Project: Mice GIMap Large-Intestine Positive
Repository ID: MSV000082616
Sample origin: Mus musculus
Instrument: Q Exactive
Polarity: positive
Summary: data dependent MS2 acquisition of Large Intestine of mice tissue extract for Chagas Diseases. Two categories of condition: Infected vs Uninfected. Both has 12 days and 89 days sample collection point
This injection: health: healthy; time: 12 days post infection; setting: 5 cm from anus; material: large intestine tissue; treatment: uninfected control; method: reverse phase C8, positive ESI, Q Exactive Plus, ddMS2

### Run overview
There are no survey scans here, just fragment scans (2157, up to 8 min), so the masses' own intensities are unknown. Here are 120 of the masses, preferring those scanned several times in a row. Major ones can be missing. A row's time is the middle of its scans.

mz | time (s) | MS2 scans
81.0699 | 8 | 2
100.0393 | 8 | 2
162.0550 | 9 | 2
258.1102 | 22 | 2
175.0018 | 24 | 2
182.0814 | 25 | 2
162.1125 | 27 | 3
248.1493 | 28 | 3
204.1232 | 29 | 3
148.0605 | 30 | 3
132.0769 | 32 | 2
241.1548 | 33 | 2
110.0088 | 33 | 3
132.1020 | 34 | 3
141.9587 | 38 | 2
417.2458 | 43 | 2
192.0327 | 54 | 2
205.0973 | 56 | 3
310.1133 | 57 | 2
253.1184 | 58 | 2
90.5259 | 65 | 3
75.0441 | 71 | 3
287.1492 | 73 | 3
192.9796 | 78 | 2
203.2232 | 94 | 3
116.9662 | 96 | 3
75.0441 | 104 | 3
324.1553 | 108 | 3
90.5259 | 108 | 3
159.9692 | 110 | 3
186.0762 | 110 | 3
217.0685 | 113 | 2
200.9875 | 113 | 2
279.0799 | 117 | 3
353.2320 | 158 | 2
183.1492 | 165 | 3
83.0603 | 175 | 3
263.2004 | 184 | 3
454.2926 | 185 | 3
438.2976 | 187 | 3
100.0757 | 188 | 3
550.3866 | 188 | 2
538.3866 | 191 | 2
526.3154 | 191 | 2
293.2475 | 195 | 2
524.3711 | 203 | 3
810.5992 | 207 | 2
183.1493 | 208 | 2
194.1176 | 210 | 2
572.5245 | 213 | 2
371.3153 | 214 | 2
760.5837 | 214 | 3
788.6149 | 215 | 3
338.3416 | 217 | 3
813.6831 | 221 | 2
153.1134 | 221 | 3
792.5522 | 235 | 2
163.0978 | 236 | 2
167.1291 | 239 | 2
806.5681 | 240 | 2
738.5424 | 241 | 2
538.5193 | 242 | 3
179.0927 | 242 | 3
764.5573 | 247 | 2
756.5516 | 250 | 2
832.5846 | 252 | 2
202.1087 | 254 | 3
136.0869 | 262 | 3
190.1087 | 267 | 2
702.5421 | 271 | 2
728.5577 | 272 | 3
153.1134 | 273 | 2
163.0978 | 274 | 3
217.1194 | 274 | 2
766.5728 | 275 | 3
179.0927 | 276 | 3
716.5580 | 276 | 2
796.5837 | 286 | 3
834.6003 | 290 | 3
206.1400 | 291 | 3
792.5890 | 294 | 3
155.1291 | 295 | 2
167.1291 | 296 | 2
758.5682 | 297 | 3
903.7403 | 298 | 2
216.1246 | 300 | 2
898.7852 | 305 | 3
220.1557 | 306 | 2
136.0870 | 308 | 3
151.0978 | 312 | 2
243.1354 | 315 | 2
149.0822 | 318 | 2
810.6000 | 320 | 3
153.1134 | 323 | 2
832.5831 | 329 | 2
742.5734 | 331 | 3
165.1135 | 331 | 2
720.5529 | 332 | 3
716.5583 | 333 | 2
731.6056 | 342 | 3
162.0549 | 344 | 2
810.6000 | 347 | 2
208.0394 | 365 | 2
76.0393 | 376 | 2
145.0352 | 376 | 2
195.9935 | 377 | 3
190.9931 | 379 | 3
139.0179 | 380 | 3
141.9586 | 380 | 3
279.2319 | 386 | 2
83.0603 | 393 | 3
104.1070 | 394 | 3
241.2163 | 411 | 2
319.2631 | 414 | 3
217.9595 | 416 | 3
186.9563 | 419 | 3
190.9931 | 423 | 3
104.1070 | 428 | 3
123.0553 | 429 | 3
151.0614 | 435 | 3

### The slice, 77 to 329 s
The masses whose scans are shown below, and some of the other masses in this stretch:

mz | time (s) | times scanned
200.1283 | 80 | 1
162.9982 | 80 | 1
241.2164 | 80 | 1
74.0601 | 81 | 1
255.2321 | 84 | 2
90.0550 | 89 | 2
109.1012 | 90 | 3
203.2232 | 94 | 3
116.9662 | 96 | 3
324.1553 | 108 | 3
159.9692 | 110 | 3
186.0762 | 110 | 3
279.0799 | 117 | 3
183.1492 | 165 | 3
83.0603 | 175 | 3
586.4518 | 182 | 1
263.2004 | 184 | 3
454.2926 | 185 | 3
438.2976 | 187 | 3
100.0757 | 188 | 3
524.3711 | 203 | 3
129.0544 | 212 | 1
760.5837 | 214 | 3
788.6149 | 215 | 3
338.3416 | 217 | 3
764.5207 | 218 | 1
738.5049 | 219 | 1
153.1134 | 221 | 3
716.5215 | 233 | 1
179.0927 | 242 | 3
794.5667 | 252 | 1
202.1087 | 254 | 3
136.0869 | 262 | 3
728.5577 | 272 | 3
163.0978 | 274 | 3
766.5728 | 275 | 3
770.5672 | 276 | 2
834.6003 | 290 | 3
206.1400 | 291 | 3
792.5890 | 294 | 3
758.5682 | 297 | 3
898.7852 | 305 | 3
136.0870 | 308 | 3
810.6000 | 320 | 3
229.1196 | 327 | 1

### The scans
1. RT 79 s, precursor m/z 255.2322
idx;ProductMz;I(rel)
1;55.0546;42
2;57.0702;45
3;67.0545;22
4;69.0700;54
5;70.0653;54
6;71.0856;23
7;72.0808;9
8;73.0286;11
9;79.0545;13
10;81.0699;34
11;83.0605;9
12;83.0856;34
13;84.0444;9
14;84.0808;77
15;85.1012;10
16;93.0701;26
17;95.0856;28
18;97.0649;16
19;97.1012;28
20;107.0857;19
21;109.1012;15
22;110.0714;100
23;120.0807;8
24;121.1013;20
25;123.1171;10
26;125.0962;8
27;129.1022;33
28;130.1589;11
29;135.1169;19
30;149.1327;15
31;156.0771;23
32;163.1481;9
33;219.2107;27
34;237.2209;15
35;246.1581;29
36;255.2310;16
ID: Neutral losses: H2O to 237.2209, 2 H2O to 219.2107. By mass alone: 125.0962 C8H13O+, 123.1171 C9H15+, 109.1012 C8H13+, 97.1012 C7H13+, 97.0649 C6H9O+, 95.0856 C7H11+, 85.1012 C6H13+, 83.0856 C6H11+, 81.0699 C6H9+, 73.0286 C3H5O2+, 71.0856 C5H11+, 69.0700 C5H9+, 67.0545 C5H7+, 57.0702 C4H9+, 55.0546 C4H7+. Formula: undetermined. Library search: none.

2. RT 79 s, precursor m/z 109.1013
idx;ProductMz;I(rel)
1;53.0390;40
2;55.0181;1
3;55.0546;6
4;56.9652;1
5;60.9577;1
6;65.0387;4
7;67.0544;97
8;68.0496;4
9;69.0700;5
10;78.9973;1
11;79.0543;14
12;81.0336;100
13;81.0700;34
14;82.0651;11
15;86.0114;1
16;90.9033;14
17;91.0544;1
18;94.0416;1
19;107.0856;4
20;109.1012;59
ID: Ion formula C8H13+; adduct and structure open. (p = 1.00).
Assigned peaks:
m/z 53.0390 C4H5+ (loss of C4H8)
m/z 55.0546 C4H7+ (loss of C4H6)
m/z 65.0387 C5H5+ (loss of C3H8)
m/z 67.0544 C5H7+ (loss of C3H6)
m/z 69.0700 C5H9+ (loss of C3H4)
m/z 79.0543 C6H7+ (loss of C2H6)
m/z 81.0700 C6H9+ (loss of C2H4)
m/z 109.1012 C8H13+ precursor

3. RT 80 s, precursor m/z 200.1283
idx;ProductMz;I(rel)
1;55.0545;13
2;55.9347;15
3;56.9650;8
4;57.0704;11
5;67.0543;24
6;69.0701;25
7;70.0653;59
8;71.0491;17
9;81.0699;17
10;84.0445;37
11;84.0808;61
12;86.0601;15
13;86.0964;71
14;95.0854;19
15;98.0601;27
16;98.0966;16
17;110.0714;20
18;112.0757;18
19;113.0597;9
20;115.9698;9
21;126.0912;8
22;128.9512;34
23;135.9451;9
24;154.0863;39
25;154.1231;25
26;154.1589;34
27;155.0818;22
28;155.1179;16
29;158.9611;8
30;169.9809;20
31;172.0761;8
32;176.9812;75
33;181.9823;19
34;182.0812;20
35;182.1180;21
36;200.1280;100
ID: Ion formula C10H18NO3+; adduct and structure open. This scan alone may not settle the call. (p = 0.92).
Assigned peaks:
m/z 55.0545 C4H7+ (loss of C6H11NO3)
m/z 57.0704 C4H9+ (loss of C6H9NO3)
m/z 67.0543 C5H7+ (loss of C5H11NO3)
m/z 69.0701 C5H9+ (loss of C5H9NO3)
m/z 70.0653 C4H8N+ (loss of C6H10O3)
m/z 71.0491 C4H7O+ (loss of C6H11NO2)
m/z 81.0699 C6H9+ (loss of C4H9NO3)
m/z 84.0445 C4H6NO+ (loss of C6H12O2)
m/z 84.0808 C5H10N+ (loss of C5H8O3)
m/z 86.0601 C4H8NO+ (loss of C6H10O2)
m/z 86.0964 C5H12N+ (loss of C5H6O3)
m/z 95.0854 C7H11+ (loss of C3H7NO3)
m/z 98.0601 C5H8NO+ (loss of C5H10O2)
m/z 98.0966 C6H12N+ (loss of C4H6O3)
m/z 112.0757 C6H10NO+ (loss of C4H8O2)
m/z 113.0597 C6H9O2+ (loss of C4H9NO)
m/z 126.0912 C7H12NO+ (loss of C3H6O2)
m/z 154.0863 C8H12NO2+ (loss of C2H6O)
m/z 154.1231 C9H16NO+ (loss of CH2O2)
m/z 182.1180 C10H16NO2+ (loss of H2O)
m/z 200.1280 C10H18NO3+ precursor

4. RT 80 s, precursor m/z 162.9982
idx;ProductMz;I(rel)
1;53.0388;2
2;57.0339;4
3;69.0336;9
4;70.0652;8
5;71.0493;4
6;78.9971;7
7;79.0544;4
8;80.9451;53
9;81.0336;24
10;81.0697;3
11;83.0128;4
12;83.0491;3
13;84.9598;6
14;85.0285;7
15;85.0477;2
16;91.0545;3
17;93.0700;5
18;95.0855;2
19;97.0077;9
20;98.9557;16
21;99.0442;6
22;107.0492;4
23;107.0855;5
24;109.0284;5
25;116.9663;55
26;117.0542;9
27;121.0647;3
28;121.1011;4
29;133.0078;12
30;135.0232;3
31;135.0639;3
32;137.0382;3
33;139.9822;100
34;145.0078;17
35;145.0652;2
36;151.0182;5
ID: Likely inorganic or metal-containing ion. This scan alone may not settle the call. (p = 0.78)

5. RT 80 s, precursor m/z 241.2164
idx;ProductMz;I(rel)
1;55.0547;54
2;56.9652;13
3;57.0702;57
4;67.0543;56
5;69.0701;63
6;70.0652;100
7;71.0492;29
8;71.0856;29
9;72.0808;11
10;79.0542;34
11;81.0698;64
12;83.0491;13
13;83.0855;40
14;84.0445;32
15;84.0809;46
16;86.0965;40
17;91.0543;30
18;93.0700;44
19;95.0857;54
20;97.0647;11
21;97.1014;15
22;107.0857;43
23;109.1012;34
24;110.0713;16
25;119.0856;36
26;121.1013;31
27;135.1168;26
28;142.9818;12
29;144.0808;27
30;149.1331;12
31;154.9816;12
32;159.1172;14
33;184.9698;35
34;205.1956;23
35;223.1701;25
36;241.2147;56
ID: Neutral losses: 2 H2O to 205.1956. By mass alone: 109.1012 C8H13+, 97.1014 C7H13+, 97.0647 C6H9O+, 95.0857 C7H11+, 83.0855 C6H11+, 83.0491 C5H7O+, 81.0698 C6H9+, 71.0856 C5H11+, 71.0492 C4H7O+, 69.0701 C5H9+, 67.0543 C5H7+, 57.0702 C4H9+, 55.0547 C4H7+. Formula: undetermined. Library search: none.

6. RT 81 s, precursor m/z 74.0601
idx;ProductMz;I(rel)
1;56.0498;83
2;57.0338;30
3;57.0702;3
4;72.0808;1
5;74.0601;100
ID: [M+H]+ of C3H7NO; best candidate, uncertain: Aminoacetone, CC(=O)CN. (p = 0.52).
Possible structures for C3H7NO [M+H]+ (probability):
Aminoacetone, CC(=O)CN: 0.52
not listed: 0.48
Assigned peaks:
m/z 56.0498 C3H6N+ (loss of H2O)
m/z 57.0338 C3H5O+ (loss of NH3)
m/z 74.0601 C3H8NO+ precursor

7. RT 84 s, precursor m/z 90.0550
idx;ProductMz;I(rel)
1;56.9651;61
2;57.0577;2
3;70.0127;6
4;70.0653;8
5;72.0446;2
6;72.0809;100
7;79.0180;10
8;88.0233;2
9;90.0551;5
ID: Ion formula C3H8NO2+; adduct and structure open. Some main peaks are unassigned, so the spectrum may be mixed.

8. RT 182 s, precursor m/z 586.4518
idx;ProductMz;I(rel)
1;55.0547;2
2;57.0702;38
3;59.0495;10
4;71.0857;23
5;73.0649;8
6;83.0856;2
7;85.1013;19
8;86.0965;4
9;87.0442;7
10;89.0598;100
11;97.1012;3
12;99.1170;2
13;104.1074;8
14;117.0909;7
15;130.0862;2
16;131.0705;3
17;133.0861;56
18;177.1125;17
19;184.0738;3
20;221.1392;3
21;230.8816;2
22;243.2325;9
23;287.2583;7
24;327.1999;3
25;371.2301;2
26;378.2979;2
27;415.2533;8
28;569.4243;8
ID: Ion formula C29H64NO10+; adduct and structure open. (p = 1.00). Class: Organooxygen compounds.
Assigned peaks:
m/z 57.0702 C4H9+
m/z 59.0495 C3H7O+
m/z 71.0857 C5H11+
m/z 73.0649 C4H9O+
m/z 85.1013 C6H13+
m/z 87.0442 C4H7O2+
m/z 89.0598 C4H9O2+
m/z 117.0909 C6H13O2+
m/z 133.0861 C6H13O3+
m/z 177.1125 C8H17O4+
m/z 243.2325 C15H31O2+
m/z 287.2583 C17H35O3+
m/z 415.2533 C18H39O10+ (loss of C11H25N)
m/z 569.4243 C29H61O10+ (loss of NH3)

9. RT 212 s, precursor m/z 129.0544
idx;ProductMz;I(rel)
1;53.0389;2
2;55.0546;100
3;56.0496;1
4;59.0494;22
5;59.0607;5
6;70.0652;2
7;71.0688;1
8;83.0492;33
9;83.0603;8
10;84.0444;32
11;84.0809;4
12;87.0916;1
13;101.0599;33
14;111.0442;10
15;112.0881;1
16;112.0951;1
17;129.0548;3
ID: Ion formula C6H9O3+; adduct and structure open. (p = 1.00). Class: Lactones. Possibly formed in the source.
Assigned peaks:
m/z 55.0546 C4H7+ (loss of C2H2O3)
m/z 59.0494 C3H7O+ (loss of C3H2O2)
m/z 83.0492 C5H7O+ (loss of CH2O2)
m/z 101.0599 C5H9O2+ (loss of CO)
m/z 111.0442 C6H7O2+ (loss of H2O)
m/z 129.0548 C6H9O3+ precursor

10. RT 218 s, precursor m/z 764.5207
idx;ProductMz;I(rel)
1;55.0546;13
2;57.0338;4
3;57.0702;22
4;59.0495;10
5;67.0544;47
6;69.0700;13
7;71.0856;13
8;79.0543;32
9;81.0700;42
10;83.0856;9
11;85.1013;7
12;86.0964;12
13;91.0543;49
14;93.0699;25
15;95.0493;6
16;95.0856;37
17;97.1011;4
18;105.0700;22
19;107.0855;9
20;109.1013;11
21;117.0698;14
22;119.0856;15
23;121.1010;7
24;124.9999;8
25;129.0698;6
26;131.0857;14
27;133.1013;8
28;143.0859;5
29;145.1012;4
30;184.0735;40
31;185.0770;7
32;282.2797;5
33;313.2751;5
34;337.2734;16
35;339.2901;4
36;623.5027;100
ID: Ion formula C43H75NO8P+; adduct and structure open. (p = 1.00).
Assigned peaks:
m/z 55.0546 C4H7+
m/z 57.0702 C4H9+
m/z 59.0495 C3H7O+
m/z 67.0544 C5H7+
m/z 69.0700 C5H9+
m/z 71.0856 C5H11+
m/z 79.0543 C6H7+
m/z 81.0700 C6H9+
m/z 83.0856 C6H11+
m/z 85.1013 C6H13+
m/z 86.0964 C5H12N+
m/z 91.0543 C7H7+
m/z 93.0699 C7H9+
m/z 95.0493 C6H7O+
m/z 95.0856 C7H11+
m/z 105.0700 C8H9+
m/z 107.0855 C8H11+
m/z 109.1013 C8H13+
m/z 117.0698 C9H9+
m/z 119.0856 C9H11+
m/z 121.1010 C9H13+
m/z 124.9999 C2H6O4P+
m/z 129.0698 C10H9+
m/z 131.0857 C10H11+
m/z 133.1013 C10H13+
m/z 143.0859 C11H11+
m/z 145.1012 C11H13+
m/z 184.0735 C5H15NO4P+
m/z 282.2797 C18H36NO+
m/z 337.2734 C21H37O3+
m/z 623.5027 C41H67O4+ (loss of C2H8NO4P)

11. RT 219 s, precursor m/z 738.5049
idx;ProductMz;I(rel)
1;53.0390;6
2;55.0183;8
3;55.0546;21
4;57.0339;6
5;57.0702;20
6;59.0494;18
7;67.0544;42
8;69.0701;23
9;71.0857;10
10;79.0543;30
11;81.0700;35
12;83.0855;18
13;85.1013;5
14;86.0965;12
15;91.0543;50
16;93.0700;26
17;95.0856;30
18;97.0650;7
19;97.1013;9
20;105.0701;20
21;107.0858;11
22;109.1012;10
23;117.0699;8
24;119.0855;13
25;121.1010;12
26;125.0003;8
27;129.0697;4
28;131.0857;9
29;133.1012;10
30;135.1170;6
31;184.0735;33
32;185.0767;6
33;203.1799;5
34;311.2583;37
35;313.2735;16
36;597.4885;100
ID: Ion formula C41H73NO8P+; adduct and structure open. (p = 0.98).
Assigned peaks:
m/z 53.0390 C4H5+
m/z 55.0183 C3H3O+
m/z 55.0546 C4H7+
m/z 57.0339 C3H5O+
m/z 57.0702 C4H9+
m/z 59.0494 C3H7O+
m/z 67.0544 C5H7+
m/z 69.0701 C5H9+
m/z 71.0857 C5H11+
m/z 79.0543 C6H7+
m/z 81.0700 C6H9+
m/z 83.0855 C6H11+
m/z 85.1013 C6H13+
m/z 86.0965 C5H12N+
m/z 91.0543 C7H7+
m/z 93.0700 C7H9+
m/z 95.0856 C7H11+
m/z 97.0650 C6H9O+
m/z 97.1013 C7H13+
m/z 105.0701 C8H9+
m/z 107.0858 C8H11+
m/z 109.1012 C8H13+
m/z 117.0699 C9H9+
m/z 119.0855 C9H11+
m/z 121.1010 C9H13+
m/z 125.0003 C2H6O4P+
m/z 129.0697 C10H9+
m/z 131.0857 C10H11+
m/z 133.1012 C10H13+
m/z 135.1170 C10H15+
m/z 184.0735 C5H15NO4P+
m/z 203.1799 C15H23+
m/z 311.2583 C19H35O3+
m/z 313.2735 C19H37O3+
m/z 597.4885 C39H65O4+ (loss of C2H8NO4P)

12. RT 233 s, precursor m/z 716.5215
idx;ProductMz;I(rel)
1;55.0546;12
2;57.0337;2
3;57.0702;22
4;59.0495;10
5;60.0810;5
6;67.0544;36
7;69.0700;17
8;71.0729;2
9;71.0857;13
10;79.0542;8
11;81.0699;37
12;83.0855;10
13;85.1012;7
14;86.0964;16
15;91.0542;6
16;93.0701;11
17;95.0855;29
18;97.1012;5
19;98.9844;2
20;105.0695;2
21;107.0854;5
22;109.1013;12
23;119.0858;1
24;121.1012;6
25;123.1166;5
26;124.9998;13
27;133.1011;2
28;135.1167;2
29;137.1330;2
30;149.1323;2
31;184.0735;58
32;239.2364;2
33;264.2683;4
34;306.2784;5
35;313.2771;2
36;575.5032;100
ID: Ion formula C39H75NO8P+; adduct and structure open. (p = 1.00). Class: Glycerophospholipids.
Assigned peaks:
m/z 55.0546 C4H7+
m/z 57.0702 C4H9+
m/z 59.0495 C3H7O+
m/z 60.0810 C3H10N+
m/z 67.0544 C5H7+
m/z 69.0700 C5H9+
m/z 71.0857 C5H11+
m/z 79.0542 C6H7+
m/z 81.0699 C6H9+
m/z 83.0855 C6H11+
m/z 85.1012 C6H13+
m/z 86.0964 C5H12N+
m/z 91.0542 C7H7+
m/z 93.0701 C7H9+
m/z 95.0855 C7H11+
m/z 97.1012 C7H13+
m/z 107.0854 C8H11+
m/z 109.1013 C8H13+
m/z 121.1012 C9H13+
m/z 123.1166 C9H15+
m/z 124.9998 C2H6O4P+
m/z 184.0735 C5H15NO4P+
m/z 306.2784 C20H36NO+
m/z 575.5032 C37H67O4+ (loss of C2H8NO4P)

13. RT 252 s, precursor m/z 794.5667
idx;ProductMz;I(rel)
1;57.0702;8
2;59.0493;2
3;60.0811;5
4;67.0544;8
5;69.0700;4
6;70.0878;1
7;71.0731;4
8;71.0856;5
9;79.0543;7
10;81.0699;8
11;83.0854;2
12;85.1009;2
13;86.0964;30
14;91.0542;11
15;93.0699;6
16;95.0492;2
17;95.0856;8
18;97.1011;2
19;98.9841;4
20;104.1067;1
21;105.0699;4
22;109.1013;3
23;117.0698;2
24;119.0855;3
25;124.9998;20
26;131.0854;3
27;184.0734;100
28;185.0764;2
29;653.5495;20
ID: Ion formula C45H81NO8P+; adduct and structure open. (p = 0.95). Class: Glycerophospholipids.
Assigned peaks:
m/z 57.0702 C4H9+
m/z 60.0811 C3H10N+
m/z 67.0544 C5H7+
m/z 69.0700 C5H9+
m/z 71.0856 C5H11+
m/z 79.0543 C6H7+
m/z 81.0699 C6H9+
m/z 86.0964 C5H12N+
m/z 91.0542 C7H7+
m/z 93.0699 C7H9+
m/z 95.0856 C7H11+
m/z 98.9841 H4O4P+
m/z 105.0699 C8H9+
m/z 124.9998 C2H6O4P+
m/z 184.0734 C5H15NO4P+
m/z 653.5495 C43H73O4+ (loss of C2H8NO4P)

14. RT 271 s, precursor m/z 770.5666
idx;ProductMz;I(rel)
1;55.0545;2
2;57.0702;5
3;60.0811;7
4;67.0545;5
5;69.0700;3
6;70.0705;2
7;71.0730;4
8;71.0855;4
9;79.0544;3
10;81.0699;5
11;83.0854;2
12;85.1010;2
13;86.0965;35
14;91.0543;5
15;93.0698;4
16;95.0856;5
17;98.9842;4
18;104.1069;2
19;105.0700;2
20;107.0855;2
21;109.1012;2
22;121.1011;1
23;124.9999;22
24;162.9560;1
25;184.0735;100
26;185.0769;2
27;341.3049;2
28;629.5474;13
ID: Ion formula C43H81NO8P+; adduct and structure open. (p = 0.99). Class: Glycerophospholipids.
Assigned peaks:
m/z 57.0702 C4H9+
m/z 60.0811 C3H10N+
m/z 67.0545 C5H7+
m/z 81.0699 C6H9+
m/z 86.0965 C5H12N+
m/z 91.0543 C7H7+
m/z 95.0856 C7H11+
m/z 124.9999 C2H6O4P+
m/z 184.0735 C5H15NO4P+

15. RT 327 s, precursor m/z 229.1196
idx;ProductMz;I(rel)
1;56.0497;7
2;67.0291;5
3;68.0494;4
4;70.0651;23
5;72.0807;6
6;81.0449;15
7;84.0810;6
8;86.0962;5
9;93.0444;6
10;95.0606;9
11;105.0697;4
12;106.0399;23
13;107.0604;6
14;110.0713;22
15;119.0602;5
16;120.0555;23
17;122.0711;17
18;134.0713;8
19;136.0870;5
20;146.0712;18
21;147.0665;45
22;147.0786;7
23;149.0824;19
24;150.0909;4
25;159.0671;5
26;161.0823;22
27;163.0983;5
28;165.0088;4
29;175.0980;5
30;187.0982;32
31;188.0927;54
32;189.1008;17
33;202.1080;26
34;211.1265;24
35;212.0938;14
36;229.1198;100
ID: Ion formula C11H13N6+; adduct and structure open. Possibly formed in the source. (p = 0.93).
Assigned peaks:
m/z 56.0497 C3H6N+ (loss of C8H7N5)
m/z 67.0291 C3H3N2+ (loss of C8H10N4)
m/z 68.0494 C4H6N+ (loss of C7H7N5)
m/z 70.0651 C4H8N+ (loss of C7H5N5)
m/z 81.0449 C4H5N2+ (loss of C7H8N4)
m/z 84.0810 C5H10N+ (loss of C6H3N5)
m/z 93.0444 C5H5N2+ (loss of C6H8N4)
m/z 95.0606 C5H7N2+ (loss of C6H6N4)
m/z 106.0399 C5H4N3+ (loss of C6H9N3)
m/z 107.0604 C6H7N2+ (loss of C5H6N4)
m/z 110.0713 C5H8N3+ (loss of C6H5N3)
m/z 119.0602 C7H7N2+ (loss of C4H6N4)
m/z 120.0555 C6H6N3+ (loss of C5H7N3)
m/z 122.0711 C6H8N3+ (loss of C5H5N3)
m/z 134.0713 C7H8N3+ (loss of C4H5N3)
m/z 136.0870 C7H10N3+ (loss of C4H3N3)
m/z 146.0712 C8H8N3+ (loss of C3H5N3)
m/z 147.0665 C7H7N4+ (loss of C4H6N2)
m/z 147.0786 C8H9N3+•
m/z 149.0824 C7H9N4+ (loss of C4H4N2)
m/z 159.0671 C8H7N4+ (loss of C3H6N2)
m/z 161.0823 C8H9N4+ (loss of C3H4N2)
m/z 163.0983 C8H11N4+ (loss of C3H2N2)
m/z 175.0980 C9H11N4+ (loss of C2H2N2)
m/z 187.0982 C10H11N4+ (loss of CH2N2)
m/z 188.0927 C9H10N5+ (loss of C2H3N)
m/z 189.1008 C9H11N5+•
m/z 202.1080 C10H12N5+ (loss of HCN)
m/z 212.0938 C11H10N5+ (loss of NH3)
m/z 229.1198 C11H13N6+ precursor

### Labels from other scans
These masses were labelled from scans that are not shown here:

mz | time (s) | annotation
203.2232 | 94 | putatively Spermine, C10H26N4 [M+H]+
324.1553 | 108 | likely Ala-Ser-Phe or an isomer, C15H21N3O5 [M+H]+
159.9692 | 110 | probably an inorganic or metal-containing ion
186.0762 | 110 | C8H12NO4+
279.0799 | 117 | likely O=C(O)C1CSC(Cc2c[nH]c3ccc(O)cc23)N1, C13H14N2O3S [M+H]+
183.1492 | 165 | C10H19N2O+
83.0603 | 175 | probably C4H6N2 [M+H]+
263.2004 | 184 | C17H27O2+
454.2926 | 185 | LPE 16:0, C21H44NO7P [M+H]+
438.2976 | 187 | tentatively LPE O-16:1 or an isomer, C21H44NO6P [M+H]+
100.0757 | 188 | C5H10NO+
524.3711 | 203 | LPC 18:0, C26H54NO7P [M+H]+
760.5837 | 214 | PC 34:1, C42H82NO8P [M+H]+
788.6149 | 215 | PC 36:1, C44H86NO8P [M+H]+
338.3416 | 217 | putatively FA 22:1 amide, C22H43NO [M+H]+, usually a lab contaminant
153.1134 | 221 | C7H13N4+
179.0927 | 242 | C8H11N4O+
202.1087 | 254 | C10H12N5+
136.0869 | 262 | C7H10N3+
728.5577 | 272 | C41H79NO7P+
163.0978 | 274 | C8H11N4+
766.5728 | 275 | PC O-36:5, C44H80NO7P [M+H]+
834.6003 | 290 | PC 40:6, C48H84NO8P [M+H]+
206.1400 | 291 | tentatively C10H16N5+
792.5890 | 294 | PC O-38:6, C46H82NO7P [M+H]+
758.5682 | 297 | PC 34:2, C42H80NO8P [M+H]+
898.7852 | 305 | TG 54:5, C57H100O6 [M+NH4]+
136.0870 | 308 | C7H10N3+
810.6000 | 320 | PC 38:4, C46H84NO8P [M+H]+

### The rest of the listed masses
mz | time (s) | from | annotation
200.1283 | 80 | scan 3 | probably C10H18NO3+
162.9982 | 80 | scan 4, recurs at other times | probably an inorganic or metal-containing ion (perhaps background, or a peak's tail)
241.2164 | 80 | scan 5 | unassigned
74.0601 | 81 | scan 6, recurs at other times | tentatively Aminoacetone, C3H7NO [M+H]+ (perhaps background, or a peak's tail)
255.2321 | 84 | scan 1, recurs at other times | unassigned (perhaps background, or a peak's tail)
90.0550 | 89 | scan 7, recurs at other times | probably C3H8NO2+ (the spectrum may be mixed) (perhaps background, or a peak's tail)
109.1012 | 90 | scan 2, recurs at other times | C8H13+ (perhaps background, or a peak's tail)
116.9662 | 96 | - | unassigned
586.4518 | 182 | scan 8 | C29H64NO10+
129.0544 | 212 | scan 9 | C6H9O3+
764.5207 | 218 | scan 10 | C43H75NO8P+
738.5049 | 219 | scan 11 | C41H73NO8P+
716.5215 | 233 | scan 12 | C39H75NO8P+
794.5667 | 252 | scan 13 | C45H81NO8P+
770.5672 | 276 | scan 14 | C43H81NO8P+
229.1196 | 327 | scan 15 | C11H13N6+